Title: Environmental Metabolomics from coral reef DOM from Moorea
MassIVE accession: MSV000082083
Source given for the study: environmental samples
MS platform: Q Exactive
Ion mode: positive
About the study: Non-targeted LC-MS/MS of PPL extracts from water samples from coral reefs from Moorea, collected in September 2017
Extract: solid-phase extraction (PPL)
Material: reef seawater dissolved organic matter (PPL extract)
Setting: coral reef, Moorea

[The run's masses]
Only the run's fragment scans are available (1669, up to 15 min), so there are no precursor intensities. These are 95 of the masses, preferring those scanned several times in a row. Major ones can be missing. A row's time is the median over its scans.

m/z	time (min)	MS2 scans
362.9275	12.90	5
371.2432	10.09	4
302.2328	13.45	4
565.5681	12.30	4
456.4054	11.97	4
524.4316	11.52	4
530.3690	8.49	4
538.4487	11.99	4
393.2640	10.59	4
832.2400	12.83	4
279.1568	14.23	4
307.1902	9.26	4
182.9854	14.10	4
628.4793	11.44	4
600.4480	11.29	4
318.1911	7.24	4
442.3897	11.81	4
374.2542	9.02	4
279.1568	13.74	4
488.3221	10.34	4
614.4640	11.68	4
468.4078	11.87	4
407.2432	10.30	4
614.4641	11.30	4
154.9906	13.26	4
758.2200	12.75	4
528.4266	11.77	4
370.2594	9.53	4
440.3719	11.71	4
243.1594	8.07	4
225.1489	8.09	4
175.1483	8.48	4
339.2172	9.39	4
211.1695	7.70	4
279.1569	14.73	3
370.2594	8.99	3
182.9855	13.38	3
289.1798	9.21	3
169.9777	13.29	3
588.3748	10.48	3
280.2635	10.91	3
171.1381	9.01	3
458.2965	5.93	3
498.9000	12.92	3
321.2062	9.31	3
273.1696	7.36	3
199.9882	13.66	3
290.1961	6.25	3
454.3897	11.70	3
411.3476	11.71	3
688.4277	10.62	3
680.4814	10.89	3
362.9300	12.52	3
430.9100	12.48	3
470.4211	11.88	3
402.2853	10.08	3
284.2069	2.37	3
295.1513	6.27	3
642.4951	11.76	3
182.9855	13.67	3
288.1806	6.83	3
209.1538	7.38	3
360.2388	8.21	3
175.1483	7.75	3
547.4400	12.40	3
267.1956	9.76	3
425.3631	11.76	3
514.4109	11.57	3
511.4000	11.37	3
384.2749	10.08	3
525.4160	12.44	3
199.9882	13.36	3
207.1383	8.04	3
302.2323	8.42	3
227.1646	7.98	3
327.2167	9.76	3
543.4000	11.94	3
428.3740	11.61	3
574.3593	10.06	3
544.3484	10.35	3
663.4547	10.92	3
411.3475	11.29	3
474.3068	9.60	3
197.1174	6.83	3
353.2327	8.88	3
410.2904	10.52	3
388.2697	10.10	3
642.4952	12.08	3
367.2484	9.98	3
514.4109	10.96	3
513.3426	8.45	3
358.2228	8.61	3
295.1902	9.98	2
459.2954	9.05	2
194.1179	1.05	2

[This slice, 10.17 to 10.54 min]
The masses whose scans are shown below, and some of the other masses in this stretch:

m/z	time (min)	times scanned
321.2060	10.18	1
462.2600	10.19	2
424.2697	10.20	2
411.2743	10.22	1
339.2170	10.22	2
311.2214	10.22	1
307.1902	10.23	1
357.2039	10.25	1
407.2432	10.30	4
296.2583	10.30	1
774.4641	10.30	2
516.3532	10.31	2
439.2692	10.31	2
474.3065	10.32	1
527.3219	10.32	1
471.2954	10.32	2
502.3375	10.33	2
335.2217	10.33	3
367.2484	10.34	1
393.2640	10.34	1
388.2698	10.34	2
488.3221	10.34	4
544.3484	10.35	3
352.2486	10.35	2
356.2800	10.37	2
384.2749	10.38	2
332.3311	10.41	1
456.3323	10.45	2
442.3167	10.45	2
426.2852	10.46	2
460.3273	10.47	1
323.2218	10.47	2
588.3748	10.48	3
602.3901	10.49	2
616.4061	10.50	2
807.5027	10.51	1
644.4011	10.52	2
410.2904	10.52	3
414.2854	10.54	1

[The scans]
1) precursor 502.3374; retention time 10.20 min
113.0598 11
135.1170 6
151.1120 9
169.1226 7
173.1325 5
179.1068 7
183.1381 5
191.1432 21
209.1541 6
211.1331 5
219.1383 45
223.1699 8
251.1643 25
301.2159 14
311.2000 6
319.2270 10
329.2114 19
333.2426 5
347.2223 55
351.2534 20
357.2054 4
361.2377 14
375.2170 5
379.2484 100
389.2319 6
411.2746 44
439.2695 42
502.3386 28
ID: Tentative composition C26H48NO8+.

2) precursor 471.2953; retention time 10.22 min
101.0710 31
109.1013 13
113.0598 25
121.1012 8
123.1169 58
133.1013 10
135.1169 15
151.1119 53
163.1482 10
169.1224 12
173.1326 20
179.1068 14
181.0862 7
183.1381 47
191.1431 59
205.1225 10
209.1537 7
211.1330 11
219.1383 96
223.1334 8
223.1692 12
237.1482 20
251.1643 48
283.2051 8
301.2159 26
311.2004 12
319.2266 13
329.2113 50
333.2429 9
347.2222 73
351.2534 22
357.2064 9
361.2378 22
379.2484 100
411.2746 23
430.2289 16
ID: C25H43O8+; most likely C25H42O8 as [M+H]+. No structure assigned. Confidence 0.82.
Peak formulas, by exact mass: 109.1013 C8H13+; 113.0598 C6H9O2+; 133.1013 C10H13+; 163.1482 C12H19+; 169.1224 C10H17O2+; 173.1326 C13H17+; 179.1068 C11H15O2+; 181.0862 C10H13O3+; 183.1381 C11H19O2+; 191.1431 C13H19O+; 205.1225 C13H17O2+; 209.1537 C13H21O2+; 211.1330 C12H19O3+; 219.1383 C14H19O2+; 223.1334 C13H19O3+; 223.1692 C14H23O2+; 237.1482 C14H21O3+; 251.1643 C15H23O3+; 319.2266 C20H31O3+ (loss of C5H12O5); 333.2429 C21H33O3+ (loss of C4H10O5); 351.2534 C21H35O4+ (loss of C4H8O4); 357.2064 C22H29O4+; 361.2378 C22H33O4+; 379.2484 C22H35O5+ (loss of C3H8O3); 411.2746 C23H39O6+ (loss of C2H4O2)

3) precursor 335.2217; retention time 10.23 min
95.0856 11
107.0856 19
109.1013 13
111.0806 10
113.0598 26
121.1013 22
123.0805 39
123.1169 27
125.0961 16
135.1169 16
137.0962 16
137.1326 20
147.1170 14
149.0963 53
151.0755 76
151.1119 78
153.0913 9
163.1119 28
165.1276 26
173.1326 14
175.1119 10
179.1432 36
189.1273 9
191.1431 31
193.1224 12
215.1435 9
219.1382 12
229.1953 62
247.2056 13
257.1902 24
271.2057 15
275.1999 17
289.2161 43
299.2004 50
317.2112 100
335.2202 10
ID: The ion is C20H31O4+. Confidence 1.00.
Peak formulas, by exact mass: 95.0856 C7H11+; 107.0856 C8H11+; 109.1013 C8H13+; 111.0806 C7H11O+; 113.0598 C6H9O2+; 123.0805 C8H11O+; 125.0961 C8H13O+; 137.0962 C9H13O+ (loss of C11H18O3); 137.1326 C10H17+ (loss of C10H14O4); 147.1170 C11H15+ (loss of C9H16O4); 149.0963 C10H13O+ (loss of C10H18O3); 151.0755 C9H11O2+ (loss of C11H20O2); 153.0913 C9H13O2+ (loss of C11H18O2); 163.1119 C11H15O+ (loss of C9H16O3); 165.1276 C11H17O+ (loss of C9H14O3); 173.1326 C13H17+ (loss of C7H14O4); 175.1119 C12H15O+ (loss of C8H16O3); 179.1432 C12H19O+ (loss of C8H12O3); 189.1273 C13H17O+ (loss of C7H14O3); 191.1431 C13H19O+ (loss of C7H12O3); 193.1224 C12H17O2+ (loss of C8H14O2); 215.1435 C15H19O+ (loss of C5H12O3); 219.1382 C14H19O2+ (loss of C6H12O2); 229.1953 C17H25+ (loss of C3H6O4); 247.2056 C17H27O+ (loss of C3H4O3); 257.1902 C18H25O+ (loss of C2H6O3); 271.2057 C19H27O+ (loss of CH2O2 + H2O); 275.1999 C18H27O2+ (loss of C2H4O2); 289.2161 C19H29O2+ (loss of CH2O2); 299.2004 C20H27O2+ (loss of 2 H2O); 317.2112 C20H29O3+ (loss of H2O); 335.2202 C20H31O4+ (precursor)

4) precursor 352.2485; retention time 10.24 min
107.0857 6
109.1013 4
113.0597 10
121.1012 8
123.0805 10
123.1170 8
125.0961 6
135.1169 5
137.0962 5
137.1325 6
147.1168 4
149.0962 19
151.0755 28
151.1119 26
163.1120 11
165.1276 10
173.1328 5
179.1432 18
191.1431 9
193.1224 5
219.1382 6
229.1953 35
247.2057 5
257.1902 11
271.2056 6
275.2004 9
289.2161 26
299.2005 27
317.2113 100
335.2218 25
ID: C20H34NO4+; most likely C20H30O4 as [M+NH4]+. No structure assigned. Confidence 0.98.
Ranked candidates for C20H30O4 [M+NH4]+: 0.14 CC(C)C1=CCC2(OC(=O)CC3C(C)(C)C(O)CCC32C)C(=O)C1; 0.86 none of these
Peak formulas, by exact mass: 107.0857 C8H11+; 109.1013 C8H13+; 113.0597 C6H9O2+; 123.0805 C8H11O+; 125.0961 C8H13O+; 137.0962 C9H13O+; 137.1325 C10H17+; 147.1168 C11H15+; 149.0962 C10H13O+; 151.0755 C9H11O2+; 163.1120 C11H15O+ (loss of C9H19NO3); 165.1276 C11H17O+ (loss of C9H17NO3); 173.1328 C13H17+ (loss of C7H17NO4); 179.1432 C12H19O+ (loss of C8H15NO3); 191.1431 C13H19O+ (loss of C7H15NO3); 193.1224 C12H17O2+ (loss of C8H17NO2); 219.1382 C14H19O2+ (loss of C6H15NO2); 229.1953 C17H25+ (loss of C3H9NO4); 247.2057 C17H27O+ (loss of C3H7NO3); 257.1902 C18H25O+; 271.2056 C19H27O+; 275.2004 C18H27O2+ (loss of C2H7NO2); 289.2161 C19H29O2+ (loss of CH5NO2); 299.2005 C20H27O2+ (loss of 2 H2O + NH3); 317.2113 C20H29O3+ (loss of H2O + NH3); 335.2218 C20H31O4+ (loss of NH3)

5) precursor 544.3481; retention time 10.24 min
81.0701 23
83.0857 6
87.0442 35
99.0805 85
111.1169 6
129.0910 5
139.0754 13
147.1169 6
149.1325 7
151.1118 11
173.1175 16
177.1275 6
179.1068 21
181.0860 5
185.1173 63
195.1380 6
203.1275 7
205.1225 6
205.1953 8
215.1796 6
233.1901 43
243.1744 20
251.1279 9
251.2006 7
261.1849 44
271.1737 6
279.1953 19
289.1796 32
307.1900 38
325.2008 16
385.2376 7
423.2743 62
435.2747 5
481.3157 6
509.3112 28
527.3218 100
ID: C28H50NO9+; most likely C28H46O9 as [M+NH4]+. No structure assigned. Confidence 0.97.
Peak formulas, by exact mass: 81.0701 C6H9+; 83.0857 C6H11+; 87.0442 C4H7O2+; 99.0805 C6H11O+; 111.1169 C8H15+; 129.0910 C7H13O2+; 139.0754 C8H11O2+; 147.1169 C11H15+; 149.1325 C11H17+; 173.1175 C9H17O3+; 177.1275 C12H17O+; 179.1068 C11H15O2+; 181.0860 C10H13O3+; 185.1173 C10H17O3+; 195.1380 C12H19O2+; 203.1275 C10H19O4+; 205.1225 C13H17O2+; 205.1953 C15H25+; 215.1796 C16H23+; 233.1901 C16H25O+; 243.1744 C17H23O+; 251.1279 C14H19O4+; 251.2006 C16H27O2+; 261.1849 C17H25O2+; 279.1953 C17H27O3+; 289.1796 C18H25O3+; 307.1900 C18H27O4+; 325.2008 C18H29O5+; 423.2743 C24H39O6+ (loss of C4H11NO3); 435.2747 C25H39O6+; 481.3157 C27H45O7+ (loss of CH5NO2); 509.3112 C28H45O8+ (loss of H2O + NH3); 527.3218 C28H47O9+ (loss of NH3)

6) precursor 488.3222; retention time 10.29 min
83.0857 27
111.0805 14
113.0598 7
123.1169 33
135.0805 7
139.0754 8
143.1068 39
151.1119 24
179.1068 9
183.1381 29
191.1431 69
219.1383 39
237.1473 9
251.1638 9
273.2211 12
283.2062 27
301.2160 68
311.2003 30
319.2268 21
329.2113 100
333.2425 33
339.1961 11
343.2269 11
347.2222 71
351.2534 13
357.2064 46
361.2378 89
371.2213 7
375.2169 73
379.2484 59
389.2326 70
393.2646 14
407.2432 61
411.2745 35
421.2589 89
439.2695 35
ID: Appears at about the same time as scan 2, and the two masses fit one molecule, C25H42O8, as [M+H]+ there and [M+NH4]+ here. So this ion is probably C25H46NO8+.
Peak formulas, by exact mass: 83.0857 C6H11+; 111.0805 C7H11O+; 113.0598 C6H9O2+; 135.0805 C9H11O+; 139.0754 C8H11O2+; 143.1068 C8H15O2+; 179.1068 C11H15O2+; 183.1381 C11H19O2+; 191.1431 C13H19O+; 219.1383 C14H19O2+; 251.1638 C15H23O3+; 343.2269 C22H31O3+; 351.2534 C21H35O4+ (loss of C4H11NO4); 357.2064 C22H29O4+; 361.2378 C22H33O4+; 371.2213 C23H31O4+; 375.2169 C22H31O5+; 379.2484 C22H35O5+; 389.2326 C23H33O5+; 393.2646 C23H37O5+; 407.2432 C23H35O6+; 411.2745 C23H39O6+ (loss of C2H7NO2); 421.2589 C24H37O6+; 439.2695 C24H39O7+

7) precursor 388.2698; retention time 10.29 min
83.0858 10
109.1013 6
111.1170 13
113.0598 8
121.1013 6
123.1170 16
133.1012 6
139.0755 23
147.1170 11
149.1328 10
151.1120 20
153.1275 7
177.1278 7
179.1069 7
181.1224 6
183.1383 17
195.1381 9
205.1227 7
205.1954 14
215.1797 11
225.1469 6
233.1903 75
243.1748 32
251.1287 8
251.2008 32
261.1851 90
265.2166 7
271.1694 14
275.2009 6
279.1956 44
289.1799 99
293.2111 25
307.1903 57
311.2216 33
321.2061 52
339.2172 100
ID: C20H38NO6+; most likely C20H34O6 as [M+NH4]+. No structure assigned. Confidence 1.00.
Peak formulas, by exact mass: 83.0858 C6H11+; 109.1013 C8H13+; 111.1170 C8H15+; 113.0598 C6H9O2+; 133.1012 C10H13+; 139.0755 C8H11O2+; 147.1170 C11H15+; 149.1328 C11H17+; 153.1275 C10H17O+; 177.1278 C12H17O+; 179.1069 C11H15O2+; 181.1224 C11H17O2+; 183.1383 C11H19O2+; 195.1381 C12H19O2+ (loss of C8H19NO4); 205.1227 C13H17O2+; 205.1954 C15H25+ (loss of C5H13NO6); 243.1748 C17H23O+; 251.2008 C16H27O2+ (loss of C4H11NO4); 261.1851 C17H25O2+; 265.2166 C17H29O2+ (loss of C3H9NO4); 271.1694 C18H23O2+; 275.2009 C18H27O2+; 279.1956 C17H27O3+; 289.1799 C18H25O3+; 293.2111 C18H29O3+; 307.1903 C18H27O4+; 311.2216 C18H31O4+ (loss of C2H7NO2); 321.2061 C19H29O4+; 339.2172 C19H31O5+

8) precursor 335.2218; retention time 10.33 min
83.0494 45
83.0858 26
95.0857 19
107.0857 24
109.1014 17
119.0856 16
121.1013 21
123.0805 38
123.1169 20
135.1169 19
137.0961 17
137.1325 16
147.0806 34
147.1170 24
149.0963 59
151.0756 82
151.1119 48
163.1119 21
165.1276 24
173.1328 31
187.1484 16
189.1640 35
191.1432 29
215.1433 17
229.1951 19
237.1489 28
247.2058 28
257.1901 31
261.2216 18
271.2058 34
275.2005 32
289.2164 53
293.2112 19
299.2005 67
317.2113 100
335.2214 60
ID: The ion is C20H31O4+. Confidence 1.00.
Peak formulas, by exact mass: 83.0494 C5H7O+; 83.0858 C6H11+; 95.0857 C7H11+; 107.0857 C8H11+; 109.1014 C8H13+; 119.0856 C9H11+; 123.0805 C8H11O+; 137.0961 C9H13O+ (loss of C11H18O3); 137.1325 C10H17+ (loss of C10H14O4); 147.0806 C10H11O+ (loss of C10H20O3); 147.1170 C11H15+ (loss of C9H16O4); 149.0963 C10H13O+ (loss of C10H18O3); 151.0756 C9H11O2+ (loss of C11H20O2); 163.1119 C11H15O+ (loss of C9H16O3); 165.1276 C11H17O+ (loss of C9H14O3); 173.1328 C13H17+ (loss of C7H14O4); 187.1484 C14H19+ (loss of C6H12O4); 189.1640 C14H21+ (loss of C6H10O4); 191.1432 C13H19O+ (loss of C7H12O3); 215.1433 C15H19O+ (loss of C5H12O3); 229.1951 C17H25+ (loss of C3H6O4); 237.1489 C14H21O3+ (loss of C6H10O); 247.2058 C17H27O+ (loss of C3H4O3); 257.1901 C18H25O+ (loss of C2H6O3); 261.2216 C18H29O+ (loss of C2H2O3); 271.2058 C19H27O+ (loss of CH2O2 + H2O); 275.2005 C18H27O2+ (loss of C2H4O2); 289.2164 C19H29O2+ (loss of CH2O2); 293.2112 C18H29O3+ (loss of C2H2O); 299.2005 C20H27O2+ (loss of 2 H2O); 317.2113 C20H29O3+ (loss of H2O); 335.2214 C20H31O4+ (precursor)

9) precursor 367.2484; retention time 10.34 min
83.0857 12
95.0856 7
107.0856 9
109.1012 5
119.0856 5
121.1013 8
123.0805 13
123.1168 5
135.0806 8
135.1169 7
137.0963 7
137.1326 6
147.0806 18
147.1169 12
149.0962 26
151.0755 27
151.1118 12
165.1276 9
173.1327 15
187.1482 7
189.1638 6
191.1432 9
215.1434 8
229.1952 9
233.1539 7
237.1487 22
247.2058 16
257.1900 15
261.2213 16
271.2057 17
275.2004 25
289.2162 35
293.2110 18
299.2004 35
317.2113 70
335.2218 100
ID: The ion is C21H35O5+. Confidence 0.97.
Peak formulas, by exact mass: 83.0857 C6H11+; 95.0856 C7H11+; 107.0856 C8H11+; 109.1012 C8H13+; 119.0856 C9H11+; 123.0805 C8H11O+; 135.0806 C9H11O+; 137.0963 C9H13O+; 137.1326 C10H17+; 147.0806 C10H11O+; 147.1169 C11H15+; 149.0962 C10H13O+; 151.0755 C9H11O2+; 165.1276 C11H17O+; 173.1327 C13H17+ (loss of C8H18O5); 187.1482 C14H19+ (loss of C7H16O5); 189.1638 C14H21+ (loss of C7H14O5); 191.1432 C13H19O+ (loss of C8H16O4); 229.1952 C17H25+ (loss of C4H10O5); 233.1539 C15H21O2+ (loss of C6H14O3); 237.1487 C14H21O3+ (loss of C7H14O2); 247.2058 C17H27O+ (loss of C4H8O4); 257.1900 C18H25O+; 261.2213 C18H29O+ (loss of C3H6O4); 271.2057 C19H27O+; 275.2004 C18H27O2+ (loss of C3H8O3); 289.2162 C19H29O2+ (loss of C2H6O3); 293.2110 C18H29O3+ (loss of C3H6O2); 299.2004 C20H27O2+; 317.2113 C20H29O3+; 335.2218 C20H31O4+ (loss of CH4O)

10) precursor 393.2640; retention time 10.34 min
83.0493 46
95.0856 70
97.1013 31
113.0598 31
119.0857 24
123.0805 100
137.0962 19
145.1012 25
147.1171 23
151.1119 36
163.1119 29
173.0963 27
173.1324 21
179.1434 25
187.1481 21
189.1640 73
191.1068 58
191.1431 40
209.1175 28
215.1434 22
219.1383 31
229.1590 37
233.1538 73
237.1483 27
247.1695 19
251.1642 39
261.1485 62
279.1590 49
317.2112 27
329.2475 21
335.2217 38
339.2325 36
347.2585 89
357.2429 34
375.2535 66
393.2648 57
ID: The ion is C23H37O5+. Confidence 1.00.
Peak formulas, by exact mass: 83.0493 C5H7O+; 95.0856 C7H11+; 97.1013 C7H13+; 113.0598 C6H9O2+; 119.0857 C9H11+; 123.0805 C8H11O+; 137.0962 C9H13O+; 145.1012 C11H13+; 147.1171 C11H15+; 163.1119 C11H15O+; 173.0963 C12H13O+; 173.1324 C13H17+; 179.1434 C12H19O+; 187.1481 C14H19+; 189.1640 C14H21+; 191.1068 C12H15O2+; 191.1431 C13H19O+; 209.1175 C12H17O3+ (loss of C11H20O2); 215.1434 C15H19O+ (loss of C8H18O4); 219.1383 C14H19O2+ (loss of C9H18O3); 229.1590 C16H21O+ (loss of C7H16O4); 233.1538 C15H21O2+ (loss of C8H16O3); 237.1483 C14H21O3+ (loss of C9H16O2); 247.1695 C16H23O2+ (loss of C7H14O3); 251.1642 C15H23O3+ (loss of C8H14O2); 261.1485 C16H21O3+ (loss of C7H16O2); 279.1590 C16H23O4+ (loss of C7H14O); 317.2112 C20H29O3+ (loss of C3H8O2); 329.2475 C22H33O2+ (loss of CH2O2 + H2O); 335.2217 C20H31O4+ (loss of C3H6O); 339.2325 C23H31O2+ (loss of 3 H2O); 347.2585 C22H35O3+ (loss of CH2O2); 357.2429 C23H33O3+ (loss of 2 H2O); 375.2535 C23H35O4+ (loss of H2O); 393.2648 C23H37O5+ (precursor)

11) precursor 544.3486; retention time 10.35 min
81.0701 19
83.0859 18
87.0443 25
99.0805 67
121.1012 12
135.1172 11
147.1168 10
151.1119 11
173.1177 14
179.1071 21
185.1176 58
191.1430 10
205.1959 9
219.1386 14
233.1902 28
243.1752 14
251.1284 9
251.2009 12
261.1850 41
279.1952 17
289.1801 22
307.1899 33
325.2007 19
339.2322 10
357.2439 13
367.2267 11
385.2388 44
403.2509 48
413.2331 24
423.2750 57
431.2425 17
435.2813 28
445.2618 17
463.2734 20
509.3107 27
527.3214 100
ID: The ion is C28H50NO9+. Confidence 0.98.
Peak formulas, by exact mass: 81.0701 C6H9+; 83.0859 C6H11+; 87.0443 C4H7O2+; 99.0805 C6H11O+; 147.1168 C11H15+; 173.1177 C9H17O3+; 179.1071 C11H15O2+; 185.1176 C10H17O3+; 191.1430 C13H19O+; 205.1959 C15H25+; 219.1386 C14H19O2+; 233.1902 C16H25O+; 243.1752 C17H23O+; 251.1284 C14H19O4+; 251.2009 C16H27O2+; 261.1850 C17H25O2+; 279.1952 C17H27O3+; 289.1801 C18H25O3+; 307.1899 C18H27O4+; 325.2007 C18H29O5+; 413.2331 C25H33O5+; 423.2750 C24H39O6+ (loss of C4H11NO3); 431.2425 C25H35O6+; 509.3107 C28H45O8+ (loss of H2O + NH3); 527.3214 C28H47O9+ (loss of NH3)

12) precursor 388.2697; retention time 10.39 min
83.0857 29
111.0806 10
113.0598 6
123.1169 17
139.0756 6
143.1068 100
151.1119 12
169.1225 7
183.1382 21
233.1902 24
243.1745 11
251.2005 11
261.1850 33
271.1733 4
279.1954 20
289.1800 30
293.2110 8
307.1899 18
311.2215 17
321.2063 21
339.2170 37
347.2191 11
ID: C20H38NO6+; most likely C20H34O6 as [M+NH4]+. No structure assigned. Confidence 0.94.
Peak formulas, by exact mass: 83.0857 C6H11+; 111.0806 C7H11O+; 113.0598 C6H9O2+; 139.0756 C8H11O2+; 143.1068 C8H15O2+; 169.1225 C10H17O2+; 183.1382 C11H19O2+; 243.1745 C17H23O+; 251.2005 C16H27O2+ (loss of C4H11NO4); 261.1850 C17H25O2+; 279.1954 C17H27O3+; 289.1800 C18H25O3+; 293.2110 C18H29O3+; 307.1899 C18H27O4+; 311.2215 C18H31O4+ (loss of C2H7NO2); 321.2063 C19H29O4+; 339.2170 C19H31O5+

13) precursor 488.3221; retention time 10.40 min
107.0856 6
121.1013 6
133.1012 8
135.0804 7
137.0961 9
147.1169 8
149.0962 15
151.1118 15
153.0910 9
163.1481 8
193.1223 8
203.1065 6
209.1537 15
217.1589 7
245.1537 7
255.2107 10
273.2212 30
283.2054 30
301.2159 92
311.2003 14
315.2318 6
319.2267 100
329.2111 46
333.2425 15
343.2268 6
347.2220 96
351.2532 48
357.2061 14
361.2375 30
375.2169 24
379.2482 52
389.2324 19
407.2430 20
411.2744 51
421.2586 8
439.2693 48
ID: Comes out with scan 2, and together they fit one molecule, C25H42O8, as [M+H]+ there and [M+NH4]+ here. That would make the ion C25H46NO8+.

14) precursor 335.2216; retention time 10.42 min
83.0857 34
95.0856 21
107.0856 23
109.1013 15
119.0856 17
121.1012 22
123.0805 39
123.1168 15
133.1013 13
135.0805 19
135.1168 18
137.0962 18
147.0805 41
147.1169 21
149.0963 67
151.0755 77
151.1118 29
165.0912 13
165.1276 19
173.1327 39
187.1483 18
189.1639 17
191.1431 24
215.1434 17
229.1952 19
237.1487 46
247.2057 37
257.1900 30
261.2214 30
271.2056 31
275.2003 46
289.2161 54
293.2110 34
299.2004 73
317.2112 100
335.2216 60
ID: The ion is C20H31O4+. Confidence 1.00.
Peak formulas, by exact mass: 83.0857 C6H11+; 95.0856 C7H11+; 107.0856 C8H11+; 109.1013 C8H13+; 119.0856 C9H11+; 123.0805 C8H11O+; 133.1013 C10H13+; 135.0805 C9H11O+; 137.0962 C9H13O+ (loss of C11H18O3); 147.0805 C10H11O+ (loss of C10H20O3); 147.1169 C11H15+ (loss of C9H16O4); 149.0963 C10H13O+ (loss of C10H18O3); 151.0755 C9H11O2+ (loss of C11H20O2); 165.0912 C10H13O2+ (loss of C10H18O2); 165.1276 C11H17O+ (loss of C9H14O3); 173.1327 C13H17+ (loss of C7H14O4); 187.1483 C14H19+ (loss of C6H12O4); 189.1639 C14H21+ (loss of C6H10O4); 191.1431 C13H19O+ (loss of C7H12O3); 215.1434 C15H19O+ (loss of C5H12O3); 229.1952 C17H25+ (loss of C3H6O4); 237.1487 C14H21O3+ (loss of C6H10O); 247.2057 C17H27O+ (loss of C3H4O3); 257.1900 C18H25O+ (loss of C2H6O3); 261.2214 C18H29O+ (loss of C2H2O3); 271.2056 C19H27O+ (loss of CH2O2 + H2O); 275.2003 C18H27O2+ (loss of C2H4O2); 289.2161 C19H29O2+ (loss of CH2O2); 293.2110 C18H29O3+ (loss of C2H2O); 299.2004 C20H27O2+ (loss of 2 H2O); 317.2112 C20H29O3+ (loss of H2O); 335.2216 C20H31O4+ (precursor)

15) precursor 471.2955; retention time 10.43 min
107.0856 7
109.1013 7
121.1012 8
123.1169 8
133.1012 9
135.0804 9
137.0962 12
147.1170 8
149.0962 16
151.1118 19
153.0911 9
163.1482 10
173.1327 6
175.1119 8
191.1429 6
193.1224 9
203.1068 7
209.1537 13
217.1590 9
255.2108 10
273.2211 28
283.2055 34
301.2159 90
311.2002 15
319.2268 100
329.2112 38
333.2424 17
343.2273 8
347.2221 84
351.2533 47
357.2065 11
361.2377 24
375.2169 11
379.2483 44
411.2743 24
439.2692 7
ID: C25H43O8+; most likely C25H42O8 as [M+H]+. No structure assigned. Confidence 0.99.
Peak formulas, by exact mass: 107.0856 C8H11+; 109.1013 C8H13+; 133.1012 C10H13+; 135.0804 C9H11O+; 137.0962 C9H13O+; 147.1170 C11H15+; 149.0962 C10H13O+; 153.0911 C9H13O2+; 163.1482 C12H19+; 173.1327 C13H17+; 175.1119 C12H15O+; 191.1429 C13H19O+; 193.1224 C12H17O2+; 203.1068 C13H15O2+; 209.1537 C13H21O2+; 217.1590 C15H21O+; 255.2108 C19H27+; 273.2211 C19H29O+ (loss of C6H14O7); 319.2268 C20H31O3+ (loss of C5H12O5); 333.2424 C21H33O3+ (loss of C4H10O5); 343.2273 C22H31O3+; 351.2533 C21H35O4+ (loss of C4H8O4); 357.2065 C22H29O4+; 361.2377 C22H33O4+; 375.2169 C22H31O5+; 379.2483 C22H35O5+ (loss of C3H8O3); 411.2743 C23H39O6+ (loss of C2H4O2); 439.2692 C24H39O7+ (loss of CH4O)

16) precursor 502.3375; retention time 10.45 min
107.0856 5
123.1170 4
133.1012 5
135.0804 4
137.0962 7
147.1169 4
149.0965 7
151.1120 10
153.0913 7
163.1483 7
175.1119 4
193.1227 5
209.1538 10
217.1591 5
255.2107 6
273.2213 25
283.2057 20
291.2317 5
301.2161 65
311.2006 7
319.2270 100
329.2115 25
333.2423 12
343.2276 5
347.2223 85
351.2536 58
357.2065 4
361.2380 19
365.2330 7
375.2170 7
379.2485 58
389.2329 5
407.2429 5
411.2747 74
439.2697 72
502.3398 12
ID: The ion is C26H48NO8+. A better scan would help confirm this. Much of the strong signal is not assigned to this ion.

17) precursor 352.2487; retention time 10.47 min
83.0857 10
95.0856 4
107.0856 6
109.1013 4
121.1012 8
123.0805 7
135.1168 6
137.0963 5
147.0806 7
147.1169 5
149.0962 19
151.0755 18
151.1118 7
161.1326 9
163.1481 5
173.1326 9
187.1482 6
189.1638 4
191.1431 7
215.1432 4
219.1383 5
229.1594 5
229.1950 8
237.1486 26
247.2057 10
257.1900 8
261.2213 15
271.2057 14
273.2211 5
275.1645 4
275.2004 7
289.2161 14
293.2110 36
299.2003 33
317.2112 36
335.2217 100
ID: C20H34NO4+; most likely C20H30O4 as [M+NH4]+. No structure assigned. Confidence 0.99.
Peak formulas, by exact mass: 83.0857 C6H11+; 95.0856 C7H11+; 107.0856 C8H11+; 109.1013 C8H13+; 123.0805 C8H11O+; 137.0963 C9H13O+; 147.0806 C10H11O+; 147.1169 C11H15+; 149.0962 C10H13O+; 151.0755 C9H11O2+; 161.1326 C12H17+ (loss of C8H17NO4); 163.1481 C12H19+ (loss of C8H15NO4); 173.1326 C13H17+ (loss of C7H17NO4); 187.1482 C14H19+ (loss of C6H15NO4); 189.1638 C14H21+ (loss of C6H13NO4); 191.1431 C13H19O+ (loss of C7H15NO3); 219.1383 C14H19O2+ (loss of C6H15NO2); 229.1950 C17H25+ (loss of C3H9NO4); 237.1486 C14H21O3+ (loss of C6H13NO); 247.2057 C17H27O+ (loss of C3H7NO3); 257.1900 C18H25O+; 261.2213 C18H29O+ (loss of C2H5NO3); 271.2057 C19H27O+; 273.2211 C19H29O+ (loss of CH5NO3); 275.1645 C17H23O3+; 275.2004 C18H27O2+ (loss of C2H7NO2); 289.2161 C19H29O2+ (loss of CH5NO2); 293.2110 C18H29O3+ (loss of C2H5NO); 299.2003 C20H27O2+ (loss of 2 H2O + NH3); 317.2112 C20H29O3+ (loss of H2O + NH3); 335.2217 C20H31O4+ (loss of NH3)

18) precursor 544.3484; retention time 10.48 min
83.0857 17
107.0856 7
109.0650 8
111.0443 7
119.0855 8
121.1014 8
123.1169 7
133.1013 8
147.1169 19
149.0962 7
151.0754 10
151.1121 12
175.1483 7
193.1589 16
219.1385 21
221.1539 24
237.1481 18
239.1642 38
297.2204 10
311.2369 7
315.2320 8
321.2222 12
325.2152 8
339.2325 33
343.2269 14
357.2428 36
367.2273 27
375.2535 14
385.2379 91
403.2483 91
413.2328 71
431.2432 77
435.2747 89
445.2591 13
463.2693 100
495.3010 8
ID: C28H50NO9+; most likely C28H46O9 as [M+NH4]+. No structure assigned. A better scan would help confirm this. Confidence 0.83.
Peak formulas, by exact mass: 83.0857 C6H11+; 107.0856 C8H11+; 109.0650 C7H9O+; 111.0443 C6H7O2+; 119.0855 C9H11+; 133.1013 C10H13+; 147.1169 C11H15+; 149.0962 C10H13O+; 151.0754 C9H11O2+; 175.1483 C13H19+; 193.1589 C13H21O+; 219.1385 C14H19O2+; 221.1539 C14H21O2+; 237.1481 C14H21O3+; 239.1642 C14H23O3+; 297.2204 C21H29O+; 413.2328 C25H33O5+; 431.2432 C25H35O6+; 435.2747 C25H39O6+; 445.2591 C26H37O6+; 463.2693 C26H39O7+

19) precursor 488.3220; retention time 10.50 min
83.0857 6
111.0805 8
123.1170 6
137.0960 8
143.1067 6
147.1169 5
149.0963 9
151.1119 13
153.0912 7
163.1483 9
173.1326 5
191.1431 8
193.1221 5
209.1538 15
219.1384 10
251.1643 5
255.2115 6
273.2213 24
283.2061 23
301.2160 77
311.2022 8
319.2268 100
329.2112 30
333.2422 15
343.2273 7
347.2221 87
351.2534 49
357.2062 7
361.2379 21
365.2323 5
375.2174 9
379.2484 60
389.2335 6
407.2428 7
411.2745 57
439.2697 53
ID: This mass peaks at the same time as that of scan 2, and together they fit one molecule, C25H42O8, as [M+H]+ there and [M+NH4]+ here. That would make the ion C25H46NO8+.

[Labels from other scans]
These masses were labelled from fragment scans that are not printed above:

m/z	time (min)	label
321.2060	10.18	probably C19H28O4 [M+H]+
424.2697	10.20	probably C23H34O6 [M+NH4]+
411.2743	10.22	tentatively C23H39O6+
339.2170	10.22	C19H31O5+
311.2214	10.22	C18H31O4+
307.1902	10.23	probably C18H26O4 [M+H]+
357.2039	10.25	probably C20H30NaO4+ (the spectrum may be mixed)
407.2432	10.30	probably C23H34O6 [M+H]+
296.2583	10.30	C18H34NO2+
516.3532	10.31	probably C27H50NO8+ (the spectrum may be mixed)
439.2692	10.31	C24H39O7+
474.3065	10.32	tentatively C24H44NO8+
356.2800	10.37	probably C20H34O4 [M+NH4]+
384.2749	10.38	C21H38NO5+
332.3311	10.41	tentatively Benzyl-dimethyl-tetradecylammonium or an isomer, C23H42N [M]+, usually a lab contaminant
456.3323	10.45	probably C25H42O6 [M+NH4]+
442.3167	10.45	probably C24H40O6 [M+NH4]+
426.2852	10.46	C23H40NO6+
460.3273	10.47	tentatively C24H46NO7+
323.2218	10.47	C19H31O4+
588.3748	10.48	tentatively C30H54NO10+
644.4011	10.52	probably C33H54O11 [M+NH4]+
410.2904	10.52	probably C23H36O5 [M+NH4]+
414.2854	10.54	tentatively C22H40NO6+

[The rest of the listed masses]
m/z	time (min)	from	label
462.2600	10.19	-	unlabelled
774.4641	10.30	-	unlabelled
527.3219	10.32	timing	probably [M+H]+ of the molecule that gives 544.3484 (C28H46O9)
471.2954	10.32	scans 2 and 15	probably C25H42O8 [M+H]+
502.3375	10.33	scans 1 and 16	tentatively C26H48NO8+
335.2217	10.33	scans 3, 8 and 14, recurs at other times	C20H31O4+ (perhaps background, or a peak's tail)
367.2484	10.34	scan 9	C21H35O5+
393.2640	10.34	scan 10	C23H37O5+
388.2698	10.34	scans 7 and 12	probably C20H34O6 [M+NH4]+
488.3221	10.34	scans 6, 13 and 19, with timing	probably [M+NH4]+ of the molecule that gives 471.2954 (C25H42O8)
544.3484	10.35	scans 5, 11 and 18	probably C28H46O9 [M+NH4]+
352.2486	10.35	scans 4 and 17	probably C20H30O4 [M+NH4]+
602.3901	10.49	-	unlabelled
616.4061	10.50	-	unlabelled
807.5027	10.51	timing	probably [2M+Na]+ of the molecule that gives 410.2904 (C23H36O5)

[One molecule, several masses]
- At 10.32 min, 2 masses probably come from one molecule, C25H42O8: 471.2954 [M+H]+ and 488.3221 [M+NH4]+.
- At 10.35 min, 2 masses probably come from one molecule, C28H46O9: 544.3484 [M+NH4]+ and 527.3219 [M+H]+.
- At 10.52 min, 2 masses probably come from one molecule, C23H36O5: 410.2904 [M+NH4]+ and 807.5027 [2M+Na]+.